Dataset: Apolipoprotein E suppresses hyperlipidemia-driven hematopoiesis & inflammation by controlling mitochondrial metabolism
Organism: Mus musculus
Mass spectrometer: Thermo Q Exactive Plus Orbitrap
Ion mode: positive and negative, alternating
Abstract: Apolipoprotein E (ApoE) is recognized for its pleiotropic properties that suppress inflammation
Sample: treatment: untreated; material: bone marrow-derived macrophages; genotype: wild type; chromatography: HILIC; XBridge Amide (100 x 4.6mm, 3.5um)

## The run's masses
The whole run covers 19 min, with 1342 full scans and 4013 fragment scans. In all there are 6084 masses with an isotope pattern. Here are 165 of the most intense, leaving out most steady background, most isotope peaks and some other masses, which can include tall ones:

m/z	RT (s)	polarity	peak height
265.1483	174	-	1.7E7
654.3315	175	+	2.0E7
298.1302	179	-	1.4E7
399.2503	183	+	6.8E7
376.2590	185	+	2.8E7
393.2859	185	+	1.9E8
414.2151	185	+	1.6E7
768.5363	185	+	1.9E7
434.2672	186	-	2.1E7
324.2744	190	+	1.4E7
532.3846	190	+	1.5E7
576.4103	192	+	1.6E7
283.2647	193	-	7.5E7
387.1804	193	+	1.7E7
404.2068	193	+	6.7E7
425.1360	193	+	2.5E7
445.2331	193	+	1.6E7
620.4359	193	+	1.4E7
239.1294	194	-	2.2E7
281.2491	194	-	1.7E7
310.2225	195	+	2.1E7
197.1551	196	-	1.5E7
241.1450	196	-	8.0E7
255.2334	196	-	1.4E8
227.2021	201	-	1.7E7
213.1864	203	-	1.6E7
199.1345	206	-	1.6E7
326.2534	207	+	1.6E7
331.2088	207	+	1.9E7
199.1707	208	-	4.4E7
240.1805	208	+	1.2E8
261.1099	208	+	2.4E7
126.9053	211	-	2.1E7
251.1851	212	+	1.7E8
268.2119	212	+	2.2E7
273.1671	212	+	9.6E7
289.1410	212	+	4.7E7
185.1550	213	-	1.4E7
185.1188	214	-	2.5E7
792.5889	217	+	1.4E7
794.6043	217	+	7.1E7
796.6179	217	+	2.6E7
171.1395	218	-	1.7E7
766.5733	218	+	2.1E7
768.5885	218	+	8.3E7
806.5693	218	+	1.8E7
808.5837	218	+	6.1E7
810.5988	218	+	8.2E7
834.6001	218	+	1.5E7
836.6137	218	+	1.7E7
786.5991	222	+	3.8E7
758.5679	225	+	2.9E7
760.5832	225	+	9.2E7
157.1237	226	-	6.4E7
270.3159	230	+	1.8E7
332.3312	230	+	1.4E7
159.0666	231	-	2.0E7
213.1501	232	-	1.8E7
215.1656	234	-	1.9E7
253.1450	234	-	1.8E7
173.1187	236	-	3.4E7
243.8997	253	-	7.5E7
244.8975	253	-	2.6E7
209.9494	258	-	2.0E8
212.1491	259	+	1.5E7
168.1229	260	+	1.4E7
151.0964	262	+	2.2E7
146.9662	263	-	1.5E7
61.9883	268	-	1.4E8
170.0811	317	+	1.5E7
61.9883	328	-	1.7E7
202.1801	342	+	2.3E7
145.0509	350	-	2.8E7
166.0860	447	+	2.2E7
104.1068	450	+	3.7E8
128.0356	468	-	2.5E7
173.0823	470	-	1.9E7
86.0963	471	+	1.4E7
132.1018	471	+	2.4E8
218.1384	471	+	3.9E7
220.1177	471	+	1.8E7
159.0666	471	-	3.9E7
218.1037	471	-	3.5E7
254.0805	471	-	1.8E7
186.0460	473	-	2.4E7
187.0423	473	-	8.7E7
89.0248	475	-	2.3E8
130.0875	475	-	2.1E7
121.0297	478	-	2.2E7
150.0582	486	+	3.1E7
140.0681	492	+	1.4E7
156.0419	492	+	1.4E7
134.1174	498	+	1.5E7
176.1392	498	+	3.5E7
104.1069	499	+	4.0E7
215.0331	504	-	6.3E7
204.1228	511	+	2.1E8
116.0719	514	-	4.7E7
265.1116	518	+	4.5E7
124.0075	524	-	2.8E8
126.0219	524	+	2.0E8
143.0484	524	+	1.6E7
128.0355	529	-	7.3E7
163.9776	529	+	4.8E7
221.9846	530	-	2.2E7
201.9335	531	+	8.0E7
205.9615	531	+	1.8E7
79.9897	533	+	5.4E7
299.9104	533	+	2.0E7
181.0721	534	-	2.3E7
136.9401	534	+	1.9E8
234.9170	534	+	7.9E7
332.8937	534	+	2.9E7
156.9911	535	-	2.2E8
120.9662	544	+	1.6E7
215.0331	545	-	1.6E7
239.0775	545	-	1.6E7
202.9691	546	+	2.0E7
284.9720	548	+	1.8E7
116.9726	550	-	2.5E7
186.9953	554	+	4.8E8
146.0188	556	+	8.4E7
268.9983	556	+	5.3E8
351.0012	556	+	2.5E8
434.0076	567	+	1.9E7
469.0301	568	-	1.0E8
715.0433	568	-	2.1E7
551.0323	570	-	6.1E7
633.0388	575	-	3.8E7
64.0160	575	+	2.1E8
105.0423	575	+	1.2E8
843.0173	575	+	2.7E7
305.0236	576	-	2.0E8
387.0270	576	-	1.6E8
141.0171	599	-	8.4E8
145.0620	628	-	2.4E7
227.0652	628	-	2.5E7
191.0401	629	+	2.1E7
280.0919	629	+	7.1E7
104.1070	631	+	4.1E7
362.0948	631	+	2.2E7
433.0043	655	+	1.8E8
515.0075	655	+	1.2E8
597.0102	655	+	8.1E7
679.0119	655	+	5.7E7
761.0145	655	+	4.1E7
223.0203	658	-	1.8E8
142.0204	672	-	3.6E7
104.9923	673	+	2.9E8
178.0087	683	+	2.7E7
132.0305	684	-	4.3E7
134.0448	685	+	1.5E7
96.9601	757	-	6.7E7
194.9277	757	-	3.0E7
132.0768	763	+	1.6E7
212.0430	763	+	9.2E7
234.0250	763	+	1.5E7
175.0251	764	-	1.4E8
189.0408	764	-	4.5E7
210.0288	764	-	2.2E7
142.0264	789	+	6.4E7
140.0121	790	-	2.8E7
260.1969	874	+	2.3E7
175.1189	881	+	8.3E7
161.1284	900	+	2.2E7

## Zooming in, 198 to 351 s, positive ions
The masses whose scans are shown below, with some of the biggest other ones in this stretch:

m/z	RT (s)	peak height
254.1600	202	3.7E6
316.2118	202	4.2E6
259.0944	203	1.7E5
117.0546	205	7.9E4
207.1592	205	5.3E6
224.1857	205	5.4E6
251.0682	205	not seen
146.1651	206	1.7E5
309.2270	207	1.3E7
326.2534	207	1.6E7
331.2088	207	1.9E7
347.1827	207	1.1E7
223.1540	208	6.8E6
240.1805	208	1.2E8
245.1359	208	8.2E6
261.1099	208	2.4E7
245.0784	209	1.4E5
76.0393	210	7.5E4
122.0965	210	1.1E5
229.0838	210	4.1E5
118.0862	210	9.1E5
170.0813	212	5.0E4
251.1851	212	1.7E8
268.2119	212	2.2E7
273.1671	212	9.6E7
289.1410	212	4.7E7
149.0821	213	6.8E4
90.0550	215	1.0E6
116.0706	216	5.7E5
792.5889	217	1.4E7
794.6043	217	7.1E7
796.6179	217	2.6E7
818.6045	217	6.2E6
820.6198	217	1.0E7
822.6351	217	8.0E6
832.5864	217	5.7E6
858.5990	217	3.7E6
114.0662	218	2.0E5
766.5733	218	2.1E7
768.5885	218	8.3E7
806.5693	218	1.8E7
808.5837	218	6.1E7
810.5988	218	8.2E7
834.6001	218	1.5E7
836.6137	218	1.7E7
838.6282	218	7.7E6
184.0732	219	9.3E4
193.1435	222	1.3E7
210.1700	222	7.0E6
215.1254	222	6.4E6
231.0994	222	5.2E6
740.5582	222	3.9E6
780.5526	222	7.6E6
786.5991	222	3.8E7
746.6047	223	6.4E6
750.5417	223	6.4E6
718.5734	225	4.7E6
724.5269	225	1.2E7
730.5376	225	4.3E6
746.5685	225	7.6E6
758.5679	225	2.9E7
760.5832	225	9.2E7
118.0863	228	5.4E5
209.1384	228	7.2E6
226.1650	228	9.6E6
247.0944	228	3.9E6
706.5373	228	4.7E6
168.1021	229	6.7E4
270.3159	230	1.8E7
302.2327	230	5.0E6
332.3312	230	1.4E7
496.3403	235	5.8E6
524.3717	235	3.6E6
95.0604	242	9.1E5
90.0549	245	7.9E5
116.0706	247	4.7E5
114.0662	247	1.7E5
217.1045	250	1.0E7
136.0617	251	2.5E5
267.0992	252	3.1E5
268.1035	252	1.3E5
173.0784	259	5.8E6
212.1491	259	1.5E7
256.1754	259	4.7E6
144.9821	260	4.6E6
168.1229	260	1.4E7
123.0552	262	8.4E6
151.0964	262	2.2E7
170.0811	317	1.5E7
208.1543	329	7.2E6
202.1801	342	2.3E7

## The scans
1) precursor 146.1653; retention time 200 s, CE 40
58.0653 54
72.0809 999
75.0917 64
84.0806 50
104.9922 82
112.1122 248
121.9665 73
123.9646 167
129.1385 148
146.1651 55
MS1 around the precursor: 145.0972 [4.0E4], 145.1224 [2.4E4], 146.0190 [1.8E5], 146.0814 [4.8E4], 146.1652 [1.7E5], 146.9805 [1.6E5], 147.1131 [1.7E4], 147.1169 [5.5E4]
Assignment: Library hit: spermidine; C7H19N3; [M+H]+; NCCCCNCCCN. Belongs to Organic nitrogen compounds > Organonitrogen compounds.
Peak formulas, by exact mass: 146.1651: precursor | 129.1385: C7H17N2+ loss of NH3 | 75.0917: C3H11N2+ loss of C4H9N | 72.0809: C4H10N+ (*CCCCN) | 58.0653: C3H8N+ loss of C4H12N2

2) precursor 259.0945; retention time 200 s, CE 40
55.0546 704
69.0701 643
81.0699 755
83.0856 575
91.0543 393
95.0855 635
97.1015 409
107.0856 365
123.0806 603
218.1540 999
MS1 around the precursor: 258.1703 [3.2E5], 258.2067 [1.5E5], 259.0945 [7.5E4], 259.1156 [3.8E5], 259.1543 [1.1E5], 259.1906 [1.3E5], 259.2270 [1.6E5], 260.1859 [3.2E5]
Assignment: Tentative composition C13H16NaO4+. This spectrum alone may not be enough to confirm it. The spectrum may be mixed.
Peak formulas, by exact mass: 123.0806: C8H11O+ | 107.0856: C8H11+ | 97.1015: C7H13+ | 95.0855: C7H11+ | 91.0543: C7H7+ | 83.0856: C6H11+ | 81.0699: C6H9+ | 69.0701: C5H9+ | 55.0546: C4H7+

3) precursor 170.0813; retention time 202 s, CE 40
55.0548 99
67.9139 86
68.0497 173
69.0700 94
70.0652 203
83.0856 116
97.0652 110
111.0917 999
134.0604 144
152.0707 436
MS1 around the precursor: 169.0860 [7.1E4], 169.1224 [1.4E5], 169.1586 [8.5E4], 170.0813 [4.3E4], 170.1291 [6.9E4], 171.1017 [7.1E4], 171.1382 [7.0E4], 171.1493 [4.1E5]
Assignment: Likely formula C8H11NO3 ([M+H]+, ion C8H12NO3+). The spectrum may be mixed.
Structure candidates for C8H11NO3 [M+H]+, most likely first: pyridoxine, Cc1ncc(CO)c(CO)c1O, p=0.29 | Norepinephrine, NCC(O)c1ccc(O)c(O)c1, p=0.04 | something else, p=0.67
Peak formulas, by exact mass: 152.0707: C8H10NO2+ loss of H2O | 134.0604: C8H8NO+ loss of 2 H2O | 97.0652: C6H9O+ loss of C2H3NO2 | 83.0856: C6H11+ loss of C2HNO3 | 70.0652: C4H8N+ | 69.0700: C5H9+ | 68.0497: C4H6N+ | 55.0548: C4H7+

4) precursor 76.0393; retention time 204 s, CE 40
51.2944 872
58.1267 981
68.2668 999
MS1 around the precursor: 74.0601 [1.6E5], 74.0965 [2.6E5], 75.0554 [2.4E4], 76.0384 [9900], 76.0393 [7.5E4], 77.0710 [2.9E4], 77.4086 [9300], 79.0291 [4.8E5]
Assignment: Tentative composition C2H6NO2+. A better scan would help confirm this. Much of the strong signal is not assigned to this ion.

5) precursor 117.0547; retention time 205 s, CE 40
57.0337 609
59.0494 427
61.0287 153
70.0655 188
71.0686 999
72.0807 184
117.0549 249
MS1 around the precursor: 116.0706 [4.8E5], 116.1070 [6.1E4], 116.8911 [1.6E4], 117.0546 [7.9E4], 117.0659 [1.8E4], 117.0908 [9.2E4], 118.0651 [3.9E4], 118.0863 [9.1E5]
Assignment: Neutral losses: C2H4O2 to 57.0337. Low-mass fragments fit 61.0287 C2H5O2+, 59.0494 C3H7O+, 57.0337 C3H5O+. The spectrum may be mixed.

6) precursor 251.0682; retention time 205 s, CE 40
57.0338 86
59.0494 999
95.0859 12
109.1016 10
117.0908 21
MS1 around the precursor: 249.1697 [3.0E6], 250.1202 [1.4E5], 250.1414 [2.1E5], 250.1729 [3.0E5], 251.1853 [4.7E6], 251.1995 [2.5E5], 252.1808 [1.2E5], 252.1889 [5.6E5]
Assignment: Ranked ion formulas (unconfirmed): C9H16O6P+, score 0.59; C11H16KO4+, score 0.08. The first would be C9H15O6P as [M+H]+. Assuming C9H16O6P+: assigned product ions: 59.0494 C3H7O+, 57.0338 C3H5O+.

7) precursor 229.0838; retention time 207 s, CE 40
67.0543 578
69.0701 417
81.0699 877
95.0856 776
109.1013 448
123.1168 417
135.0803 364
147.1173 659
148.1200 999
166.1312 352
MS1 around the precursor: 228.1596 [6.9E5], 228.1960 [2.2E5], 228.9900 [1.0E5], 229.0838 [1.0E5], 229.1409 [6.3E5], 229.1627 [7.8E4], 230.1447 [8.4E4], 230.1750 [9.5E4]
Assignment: Tentative composition C12H14NaO3+. The spectrum may be mixed.
Peak formulas, by exact mass: 135.0803: C9H11O+ loss of C3H3NaO2 | 109.1013: C8H13+ | 95.0856: C7H11+ | 81.0699: C6H9+ | 69.0701: C5H9+ | 67.0543: C5H7+

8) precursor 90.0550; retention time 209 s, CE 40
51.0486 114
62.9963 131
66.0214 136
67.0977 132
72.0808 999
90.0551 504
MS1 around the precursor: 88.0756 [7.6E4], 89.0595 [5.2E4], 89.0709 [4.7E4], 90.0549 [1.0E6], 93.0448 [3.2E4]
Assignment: Tentative composition C3H8NO2+. Much of the strong signal is not assigned to this ion.

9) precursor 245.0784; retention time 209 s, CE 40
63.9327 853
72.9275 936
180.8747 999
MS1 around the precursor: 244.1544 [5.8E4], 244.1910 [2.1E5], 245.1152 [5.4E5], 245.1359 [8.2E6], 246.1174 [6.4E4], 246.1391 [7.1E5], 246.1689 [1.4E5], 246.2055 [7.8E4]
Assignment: Tentative composition C12H14NaO4+. A better scan would help confirm this. The spectrum may be mixed.

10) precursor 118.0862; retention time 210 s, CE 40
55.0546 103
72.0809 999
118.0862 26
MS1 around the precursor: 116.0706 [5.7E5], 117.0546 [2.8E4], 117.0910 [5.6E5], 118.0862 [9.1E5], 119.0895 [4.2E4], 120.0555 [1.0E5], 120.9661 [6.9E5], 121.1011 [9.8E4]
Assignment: The ion is C5H12NO2+. Likely class: Carboxylic acids and derivatives.
Peak formulas, by exact mass: 118.0862: precursor | 72.0809: C4H10N+ loss of CH2O2 | 55.0546: C4H7+ loss of CH5NO2

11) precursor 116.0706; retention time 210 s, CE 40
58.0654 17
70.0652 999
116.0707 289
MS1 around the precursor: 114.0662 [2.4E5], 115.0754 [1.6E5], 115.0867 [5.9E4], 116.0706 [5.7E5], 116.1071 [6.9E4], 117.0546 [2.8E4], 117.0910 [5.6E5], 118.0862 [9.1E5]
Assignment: Likely Proline, O=C(O)C1CCCN1 or a close isomer (C5H9NO2, [M+H]+). Likely class: Carboxylic acids and derivatives.
Structure candidates for C5H9NO2 [M+H]+, most likely first: Proline, O=C(O)C1CCCN1, p=0.49 | something else, p=0.51
Peak formulas, by exact mass: 116.0707: precursor | 70.0652: C4H8N+ loss of CH2O2

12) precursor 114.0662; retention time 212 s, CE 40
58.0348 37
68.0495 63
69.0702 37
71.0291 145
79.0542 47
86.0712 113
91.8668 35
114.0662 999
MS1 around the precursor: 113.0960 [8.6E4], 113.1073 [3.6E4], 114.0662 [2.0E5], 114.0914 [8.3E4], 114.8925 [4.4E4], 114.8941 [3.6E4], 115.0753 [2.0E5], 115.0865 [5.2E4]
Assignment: Likely formula C4H7N3O ([M+H]+, ion C4H8N3O+).

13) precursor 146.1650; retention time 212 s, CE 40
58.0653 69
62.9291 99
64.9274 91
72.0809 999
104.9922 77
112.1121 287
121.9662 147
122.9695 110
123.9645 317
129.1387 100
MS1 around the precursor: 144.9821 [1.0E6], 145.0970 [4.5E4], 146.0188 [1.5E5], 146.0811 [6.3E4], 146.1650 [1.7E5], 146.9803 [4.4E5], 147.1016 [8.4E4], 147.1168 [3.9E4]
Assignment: [M+H]+ of C7H19N3: spermidine, NCCCCNCCCN, or an isomer much like it. Likely class: Organonitrogen compounds.
Structure candidates for C7H19N3 [M+H]+, most likely first: spermidine, NCCCCNCCCN, p=0.50 | something else, p=0.50
Peak formulas, by exact mass: 129.1387: C7H17N2+ loss of NH3 | 72.0809: C4H10N+ loss of C3H10N2 | 58.0653: C3H8N+ loss of C4H12N2

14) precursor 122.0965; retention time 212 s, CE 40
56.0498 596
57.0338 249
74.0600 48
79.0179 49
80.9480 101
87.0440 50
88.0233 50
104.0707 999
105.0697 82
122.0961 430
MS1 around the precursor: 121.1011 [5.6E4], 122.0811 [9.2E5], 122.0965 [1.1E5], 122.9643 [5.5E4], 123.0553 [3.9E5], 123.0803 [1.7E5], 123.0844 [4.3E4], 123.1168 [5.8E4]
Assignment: The ion is C8H12N+. The spectrum may be mixed.

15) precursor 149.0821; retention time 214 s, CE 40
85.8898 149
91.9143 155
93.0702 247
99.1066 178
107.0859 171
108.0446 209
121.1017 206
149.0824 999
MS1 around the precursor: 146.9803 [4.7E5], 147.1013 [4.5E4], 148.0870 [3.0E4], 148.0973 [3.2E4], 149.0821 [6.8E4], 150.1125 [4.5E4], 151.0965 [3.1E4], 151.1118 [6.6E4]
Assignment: Tentative composition C7H9N4+.

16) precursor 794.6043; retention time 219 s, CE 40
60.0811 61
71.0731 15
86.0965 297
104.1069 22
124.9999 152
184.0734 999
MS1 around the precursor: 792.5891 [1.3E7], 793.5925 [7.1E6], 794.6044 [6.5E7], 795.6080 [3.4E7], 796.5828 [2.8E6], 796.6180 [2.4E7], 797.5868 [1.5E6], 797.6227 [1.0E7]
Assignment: Level 3: PC O-38:5 | C46H84NO7P | [M+H]+.
Peak formulas, by exact mass: 184.0734: C5H15NO4P+ | 124.9999: C2H6O4P+ | 86.0965: C5H12N+ | 60.0811: C3H10N+

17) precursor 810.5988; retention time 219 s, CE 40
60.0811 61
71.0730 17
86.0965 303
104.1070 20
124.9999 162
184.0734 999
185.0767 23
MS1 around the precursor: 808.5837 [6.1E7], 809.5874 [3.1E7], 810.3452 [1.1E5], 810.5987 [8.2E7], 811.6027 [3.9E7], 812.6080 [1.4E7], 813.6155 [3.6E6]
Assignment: Fragments are those of a phosphatidylcholine. Mass fits PC 38:4, C46H84NO8P, as [M+H]+. Sum composition; the individual chains are not resolved.
Peak formulas, by exact mass: 184.0734: C5H15NO4P+ | 124.9999: C2H6O4P+ | 86.0965: C5H12N+ | 60.0811: C3H10N+

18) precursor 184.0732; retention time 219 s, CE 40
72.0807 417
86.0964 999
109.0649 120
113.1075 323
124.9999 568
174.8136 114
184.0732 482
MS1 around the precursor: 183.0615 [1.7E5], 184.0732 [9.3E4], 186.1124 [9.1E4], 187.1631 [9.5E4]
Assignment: The ion is C5H15NO4P+. May be an in-source fragment.
Peak formulas, by exact mass: 184.0732: precursor | 124.9999: C2H6O4P+ loss of C3H9N | 86.0964: C5H12N+ loss of H3PO4 | 72.0807: C4H10N+

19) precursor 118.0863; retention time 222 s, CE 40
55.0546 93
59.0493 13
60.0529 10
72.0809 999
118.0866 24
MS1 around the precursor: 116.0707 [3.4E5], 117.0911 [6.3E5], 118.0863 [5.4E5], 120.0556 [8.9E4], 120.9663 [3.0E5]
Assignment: The ion is C5H12NO2+. Likely class: Carboxylic acids and derivatives.
Peak formulas, by exact mass: 118.0866: precursor | 72.0809: C4H10N+ loss of CH2O2 | 55.0546: C4H7+ loss of CH5NO2

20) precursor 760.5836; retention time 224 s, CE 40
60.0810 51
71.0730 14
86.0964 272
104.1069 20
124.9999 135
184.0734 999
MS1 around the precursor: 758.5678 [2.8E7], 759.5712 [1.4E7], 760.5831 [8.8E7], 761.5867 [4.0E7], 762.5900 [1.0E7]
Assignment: PC 34:1, C42H82NO8P, [M+H]+; phosphatidylcholine by its class-specific fragments.
Peak formulas, by exact mass: 184.0734: C5H15NO4P+ | 124.9999: C2H6O4P+ | 86.0964: C5H12N+ | 60.0810: C3H10N+

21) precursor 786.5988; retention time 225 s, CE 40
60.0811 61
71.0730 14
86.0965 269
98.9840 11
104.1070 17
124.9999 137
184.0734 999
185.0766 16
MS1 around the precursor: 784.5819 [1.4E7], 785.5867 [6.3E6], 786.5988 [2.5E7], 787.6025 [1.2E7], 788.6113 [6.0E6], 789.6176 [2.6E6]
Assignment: Level 3: PC 36:2 | C44H84NO8P | [M+H]+.
Peak formulas, by exact mass: 184.0734: C5H15NO4P+ | 124.9999: C2H6O4P+ | 86.0965: C5H12N+ | 60.0811: C3H10N+

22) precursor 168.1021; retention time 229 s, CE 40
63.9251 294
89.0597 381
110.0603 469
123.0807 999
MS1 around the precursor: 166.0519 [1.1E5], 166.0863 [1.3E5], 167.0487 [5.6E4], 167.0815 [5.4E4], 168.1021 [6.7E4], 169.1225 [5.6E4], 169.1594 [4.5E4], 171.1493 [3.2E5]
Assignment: Likely formula C9H13NO2 ([M+H]+, ion C9H14NO2+).
Structure candidates for C9H13NO2 [M+H]+, most likely first: Azaspirodecanedione, O=C1CC2(CCCC2)CC(=O)N1, p=0.09 | CC(=O)CC1C=CCC(CO)=N1 (in silico), p=0.07 | something else, p=0.84
Peak formulas, by exact mass: 123.0807: C8H11O+ loss of CH3NO | 110.0603: C6H8NO+ loss of C3H6O

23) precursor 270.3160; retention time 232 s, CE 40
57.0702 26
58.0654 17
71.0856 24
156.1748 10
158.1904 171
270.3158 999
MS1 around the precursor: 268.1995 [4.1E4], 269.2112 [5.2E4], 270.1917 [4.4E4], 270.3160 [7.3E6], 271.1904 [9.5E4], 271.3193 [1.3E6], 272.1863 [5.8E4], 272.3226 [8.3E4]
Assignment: The ion is C18H40N+. Likely class: Organonitrogen compounds.
Peak formulas, by exact mass: 270.3158: precursor | 158.1904: C10H24N+ | 156.1748: C10H22N+ | 71.0856: C5H11+ | 58.0654: C3H8N+ | 57.0702: C4H9+

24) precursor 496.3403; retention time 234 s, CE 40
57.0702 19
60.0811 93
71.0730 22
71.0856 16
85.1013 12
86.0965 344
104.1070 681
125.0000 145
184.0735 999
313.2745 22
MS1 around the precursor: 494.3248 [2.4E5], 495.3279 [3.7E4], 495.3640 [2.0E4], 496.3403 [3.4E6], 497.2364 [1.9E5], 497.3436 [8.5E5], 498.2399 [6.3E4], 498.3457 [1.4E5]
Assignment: Fragments are those of a lysophosphatidylcholine. Mass fits LPC 16:0, C24H50NO7P, as [M+H]+. The spectrum gives chain length, not branching or attachment site.
Peak formulas, by exact mass: 184.0735: C5H15NO4P+ | 125.0000: C2H6O4P+ | 104.1070: C5H14NO+ | 86.0965: C5H12N+ | 60.0811: C3H10N+

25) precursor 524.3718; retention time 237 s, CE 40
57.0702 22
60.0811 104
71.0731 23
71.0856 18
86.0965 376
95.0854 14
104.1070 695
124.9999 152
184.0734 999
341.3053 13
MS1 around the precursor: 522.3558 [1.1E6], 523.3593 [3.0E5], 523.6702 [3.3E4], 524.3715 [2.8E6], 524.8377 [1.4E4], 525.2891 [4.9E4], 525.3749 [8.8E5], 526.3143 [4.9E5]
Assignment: Level 3: LPC 18:0 | C26H54NO7P | [M+H]+.
Peak formulas, by exact mass: 184.0734: C5H15NO4P+ | 124.9999: C2H6O4P+ | 104.1070: C5H14NO+ | 86.0965: C5H12N+ | 60.0811: C3H10N+

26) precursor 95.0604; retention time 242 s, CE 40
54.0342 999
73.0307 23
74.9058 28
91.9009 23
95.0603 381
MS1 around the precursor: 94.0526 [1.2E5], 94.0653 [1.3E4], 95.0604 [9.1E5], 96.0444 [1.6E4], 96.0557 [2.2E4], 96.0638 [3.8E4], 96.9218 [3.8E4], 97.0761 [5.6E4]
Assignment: The ion is C5H7N2+.
Peak formulas, by exact mass: 95.0603: precursor | 54.0342: C3H4N+ loss of C2H3N

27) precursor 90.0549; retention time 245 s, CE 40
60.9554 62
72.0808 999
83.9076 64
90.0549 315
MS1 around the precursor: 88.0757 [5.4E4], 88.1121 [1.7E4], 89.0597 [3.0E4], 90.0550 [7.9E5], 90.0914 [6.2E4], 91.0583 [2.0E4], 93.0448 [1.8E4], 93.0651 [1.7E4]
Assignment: The ion is C3H8NO2+. Much of the strong signal is not assigned to this ion.

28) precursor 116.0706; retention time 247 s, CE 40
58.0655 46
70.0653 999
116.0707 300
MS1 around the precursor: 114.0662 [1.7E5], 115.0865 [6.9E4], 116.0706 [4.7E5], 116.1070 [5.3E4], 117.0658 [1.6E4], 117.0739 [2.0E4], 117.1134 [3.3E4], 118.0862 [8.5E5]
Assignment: Likely Proline, O=C(O)C1CCCN1 or a close isomer (C5H9NO2, [M+H]+). Likely class: Carboxylic acids and derivatives.
Structure candidates for C5H9NO2 [M+H]+, most likely first: Proline, O=C(O)C1CCCN1, p=0.49 | something else, p=0.51
Peak formulas, by exact mass: 116.0707: precursor | 70.0653: C4H8N+ loss of CH2O2 | 58.0655: C3H8N+ loss of C2H2O2

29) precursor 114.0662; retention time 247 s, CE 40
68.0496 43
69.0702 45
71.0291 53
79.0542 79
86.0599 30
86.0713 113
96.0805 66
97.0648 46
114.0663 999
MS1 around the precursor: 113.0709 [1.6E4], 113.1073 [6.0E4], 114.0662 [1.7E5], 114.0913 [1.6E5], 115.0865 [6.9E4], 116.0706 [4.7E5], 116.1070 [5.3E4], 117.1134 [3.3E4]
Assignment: The ion is C4H8N3O+. A better scan would help confirm this. The spectrum may be mixed.

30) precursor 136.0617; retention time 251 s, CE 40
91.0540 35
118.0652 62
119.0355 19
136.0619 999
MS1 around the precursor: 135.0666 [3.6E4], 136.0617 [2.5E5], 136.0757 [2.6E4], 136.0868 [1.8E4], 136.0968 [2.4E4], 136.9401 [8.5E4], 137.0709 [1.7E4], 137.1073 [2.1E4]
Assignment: The ion is C5H6N5+.

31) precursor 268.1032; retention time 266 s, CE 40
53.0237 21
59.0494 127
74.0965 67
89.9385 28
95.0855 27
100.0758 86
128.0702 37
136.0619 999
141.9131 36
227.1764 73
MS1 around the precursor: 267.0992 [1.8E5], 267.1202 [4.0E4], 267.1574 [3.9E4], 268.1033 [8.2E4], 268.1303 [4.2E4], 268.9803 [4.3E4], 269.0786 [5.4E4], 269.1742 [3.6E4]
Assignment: [M+H]+ of C10H13N5O4; a weak lead is Adenosine, Nc1ncnc2c1ncn2C1OC(CO)C(O)C1O or something close to it. A better scan would help confirm this.
Structure candidates for C10H13N5O4 [M+H]+, most likely first: Adenosine, Nc1ncnc2c1ncn2C1OC(CO)C(O)C1O, p=0.25 | something else, p=0.75
Peak formulas, by exact mass: 136.0619: C5H6N5+ | 100.0758: C5H10NO+ | 59.0494: C3H7O+

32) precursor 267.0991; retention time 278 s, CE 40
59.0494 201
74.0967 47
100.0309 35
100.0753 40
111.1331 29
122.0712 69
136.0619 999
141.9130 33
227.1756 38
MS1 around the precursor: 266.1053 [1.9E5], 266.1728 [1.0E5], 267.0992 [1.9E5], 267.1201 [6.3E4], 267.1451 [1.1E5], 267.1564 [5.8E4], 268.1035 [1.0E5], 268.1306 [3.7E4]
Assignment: Low-mass fragments fit 122.0712 C6H8N3+, 59.0494 C3H7O+. The spectrum may be mixed.

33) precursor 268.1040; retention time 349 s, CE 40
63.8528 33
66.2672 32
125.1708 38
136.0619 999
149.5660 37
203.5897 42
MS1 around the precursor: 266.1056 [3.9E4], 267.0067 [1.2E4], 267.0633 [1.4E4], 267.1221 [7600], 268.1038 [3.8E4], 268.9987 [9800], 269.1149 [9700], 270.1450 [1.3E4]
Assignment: The ion is C10H14N5O4+. A better scan would help confirm this.
Structure candidates for C10H13N5O4 [M+H]+, most likely first: Adenosine, Nc1ncnc2c1ncn2C1OC(CO)C(O)C1O, p=0.24 | 2-(hydroxymethyl)-5-(2-imino-1H-purin-9-yl)oxolane-3,4-diol, N=c1nc2c(c[nH]1)ncn2C1OC(CO)C(O)C1O, p=0.05 | something else, p=0.71
Peak formulas, by exact mass: 136.0619: C5H6N5+

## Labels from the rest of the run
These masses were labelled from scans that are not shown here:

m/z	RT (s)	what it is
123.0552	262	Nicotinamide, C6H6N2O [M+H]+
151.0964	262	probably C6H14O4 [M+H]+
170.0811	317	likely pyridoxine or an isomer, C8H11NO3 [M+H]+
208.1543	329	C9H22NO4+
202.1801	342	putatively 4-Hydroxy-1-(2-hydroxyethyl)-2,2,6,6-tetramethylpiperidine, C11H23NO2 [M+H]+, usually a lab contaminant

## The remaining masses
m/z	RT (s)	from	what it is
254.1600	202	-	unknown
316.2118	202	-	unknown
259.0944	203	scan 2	tentatively C13H16NaO4+ (the spectrum may be mixed)
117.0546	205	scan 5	unknown
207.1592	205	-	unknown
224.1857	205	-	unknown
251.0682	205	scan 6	unknown
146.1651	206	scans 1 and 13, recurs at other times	putatively spermidine, C7H19N3 [M+H]+ (perhaps background, or a peak's tail)
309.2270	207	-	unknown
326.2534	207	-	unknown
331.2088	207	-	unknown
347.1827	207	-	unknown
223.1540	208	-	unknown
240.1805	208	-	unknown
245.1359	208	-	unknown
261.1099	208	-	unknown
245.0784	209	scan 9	tentatively C12H14NaO4+ (the spectrum may be mixed)
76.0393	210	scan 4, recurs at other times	tentatively C2H6NO2+ (the spectrum may be mixed) (perhaps background, or a peak's tail)
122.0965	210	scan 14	probably C8H12N+ (the spectrum may be mixed)
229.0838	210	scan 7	tentatively C12H14NaO3+ (the spectrum may be mixed)
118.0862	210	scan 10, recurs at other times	C5H12NO2+ (perhaps background, or a peak's tail)
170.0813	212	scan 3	probably C8H11NO3 [M+H]+ (the spectrum may be mixed)
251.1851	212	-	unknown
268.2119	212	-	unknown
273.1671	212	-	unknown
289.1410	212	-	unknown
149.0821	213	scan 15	tentatively C7H9N4+
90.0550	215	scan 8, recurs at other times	tentatively C3H8NO2+ (the spectrum may be mixed) (perhaps background, or a peak's tail)
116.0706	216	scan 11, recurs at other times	likely Proline or an isomer, C5H9NO2 [M+H]+ (perhaps background, or a peak's tail)
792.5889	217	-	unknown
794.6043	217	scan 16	PC O-38:5, C46H84NO7P [M+H]+
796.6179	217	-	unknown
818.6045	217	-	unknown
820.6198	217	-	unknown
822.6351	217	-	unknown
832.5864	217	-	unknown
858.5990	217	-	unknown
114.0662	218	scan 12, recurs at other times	probably C4H7N3O [M+H]+ (perhaps background, or a peak's tail)
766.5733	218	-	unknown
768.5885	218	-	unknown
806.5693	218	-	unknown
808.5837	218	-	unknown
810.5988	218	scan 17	PC 38:4, C46H84NO8P [M+H]+
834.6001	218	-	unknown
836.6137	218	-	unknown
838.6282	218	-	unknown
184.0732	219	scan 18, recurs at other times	C5H15NO4P+ (perhaps background, or a peak's tail)
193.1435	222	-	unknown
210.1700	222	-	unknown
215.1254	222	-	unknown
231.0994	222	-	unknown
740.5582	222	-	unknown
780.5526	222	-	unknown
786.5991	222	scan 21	PC 36:2, C44H84NO8P [M+H]+
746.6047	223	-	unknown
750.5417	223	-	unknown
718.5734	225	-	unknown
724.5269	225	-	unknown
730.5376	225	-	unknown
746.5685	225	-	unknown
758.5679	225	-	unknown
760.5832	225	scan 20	PC 34:1, C42H82NO8P [M+H]+
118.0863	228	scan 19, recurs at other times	C5H12NO2+ (perhaps background, or a peak's tail)
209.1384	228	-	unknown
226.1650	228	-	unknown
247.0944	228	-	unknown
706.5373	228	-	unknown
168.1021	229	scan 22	probably C9H13NO2 [M+H]+
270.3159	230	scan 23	C18H40N+
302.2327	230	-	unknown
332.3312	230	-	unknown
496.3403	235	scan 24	LPC 16:0, C24H50NO7P [M+H]+
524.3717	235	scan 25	LPC 18:0, C26H54NO7P [M+H]+
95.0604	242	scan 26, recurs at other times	C5H7N2+ (perhaps background, or a peak's tail)
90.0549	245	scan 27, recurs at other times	probably C3H8NO2+ (the spectrum may be mixed) (perhaps background, or a peak's tail)
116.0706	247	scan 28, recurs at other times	likely Proline or an isomer, C5H9NO2 [M+H]+ (perhaps background, or a peak's tail)
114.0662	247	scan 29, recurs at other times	probably C4H8N3O+ (the spectrum may be mixed) (perhaps background, or a peak's tail)
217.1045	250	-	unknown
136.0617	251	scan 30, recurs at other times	probably C5H6N5+ (perhaps background, or a peak's tail)
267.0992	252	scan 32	unknown
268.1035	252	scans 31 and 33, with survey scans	probably an isotope peak of 266.1053, and not the ion that its scan alone suggests
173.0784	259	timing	probably [M+Na]+ of the molecule that gives 151.0964 (C6H14O4)
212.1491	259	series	probably an ethoxylated polymer, in a series with steps of C2H4O
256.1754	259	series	probably an ethoxylated polymer, in a series with steps of C2H4O
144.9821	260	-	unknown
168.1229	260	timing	probably [M+NH4]+ of the molecule that gives 151.0964 (C6H14O4)

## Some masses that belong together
- At 262 s, 3 masses probably come from one molecule, C6H14O4: 151.0964 [M+H]+, 173.0784 [M+Na]+ and 168.1229 [M+NH4]+.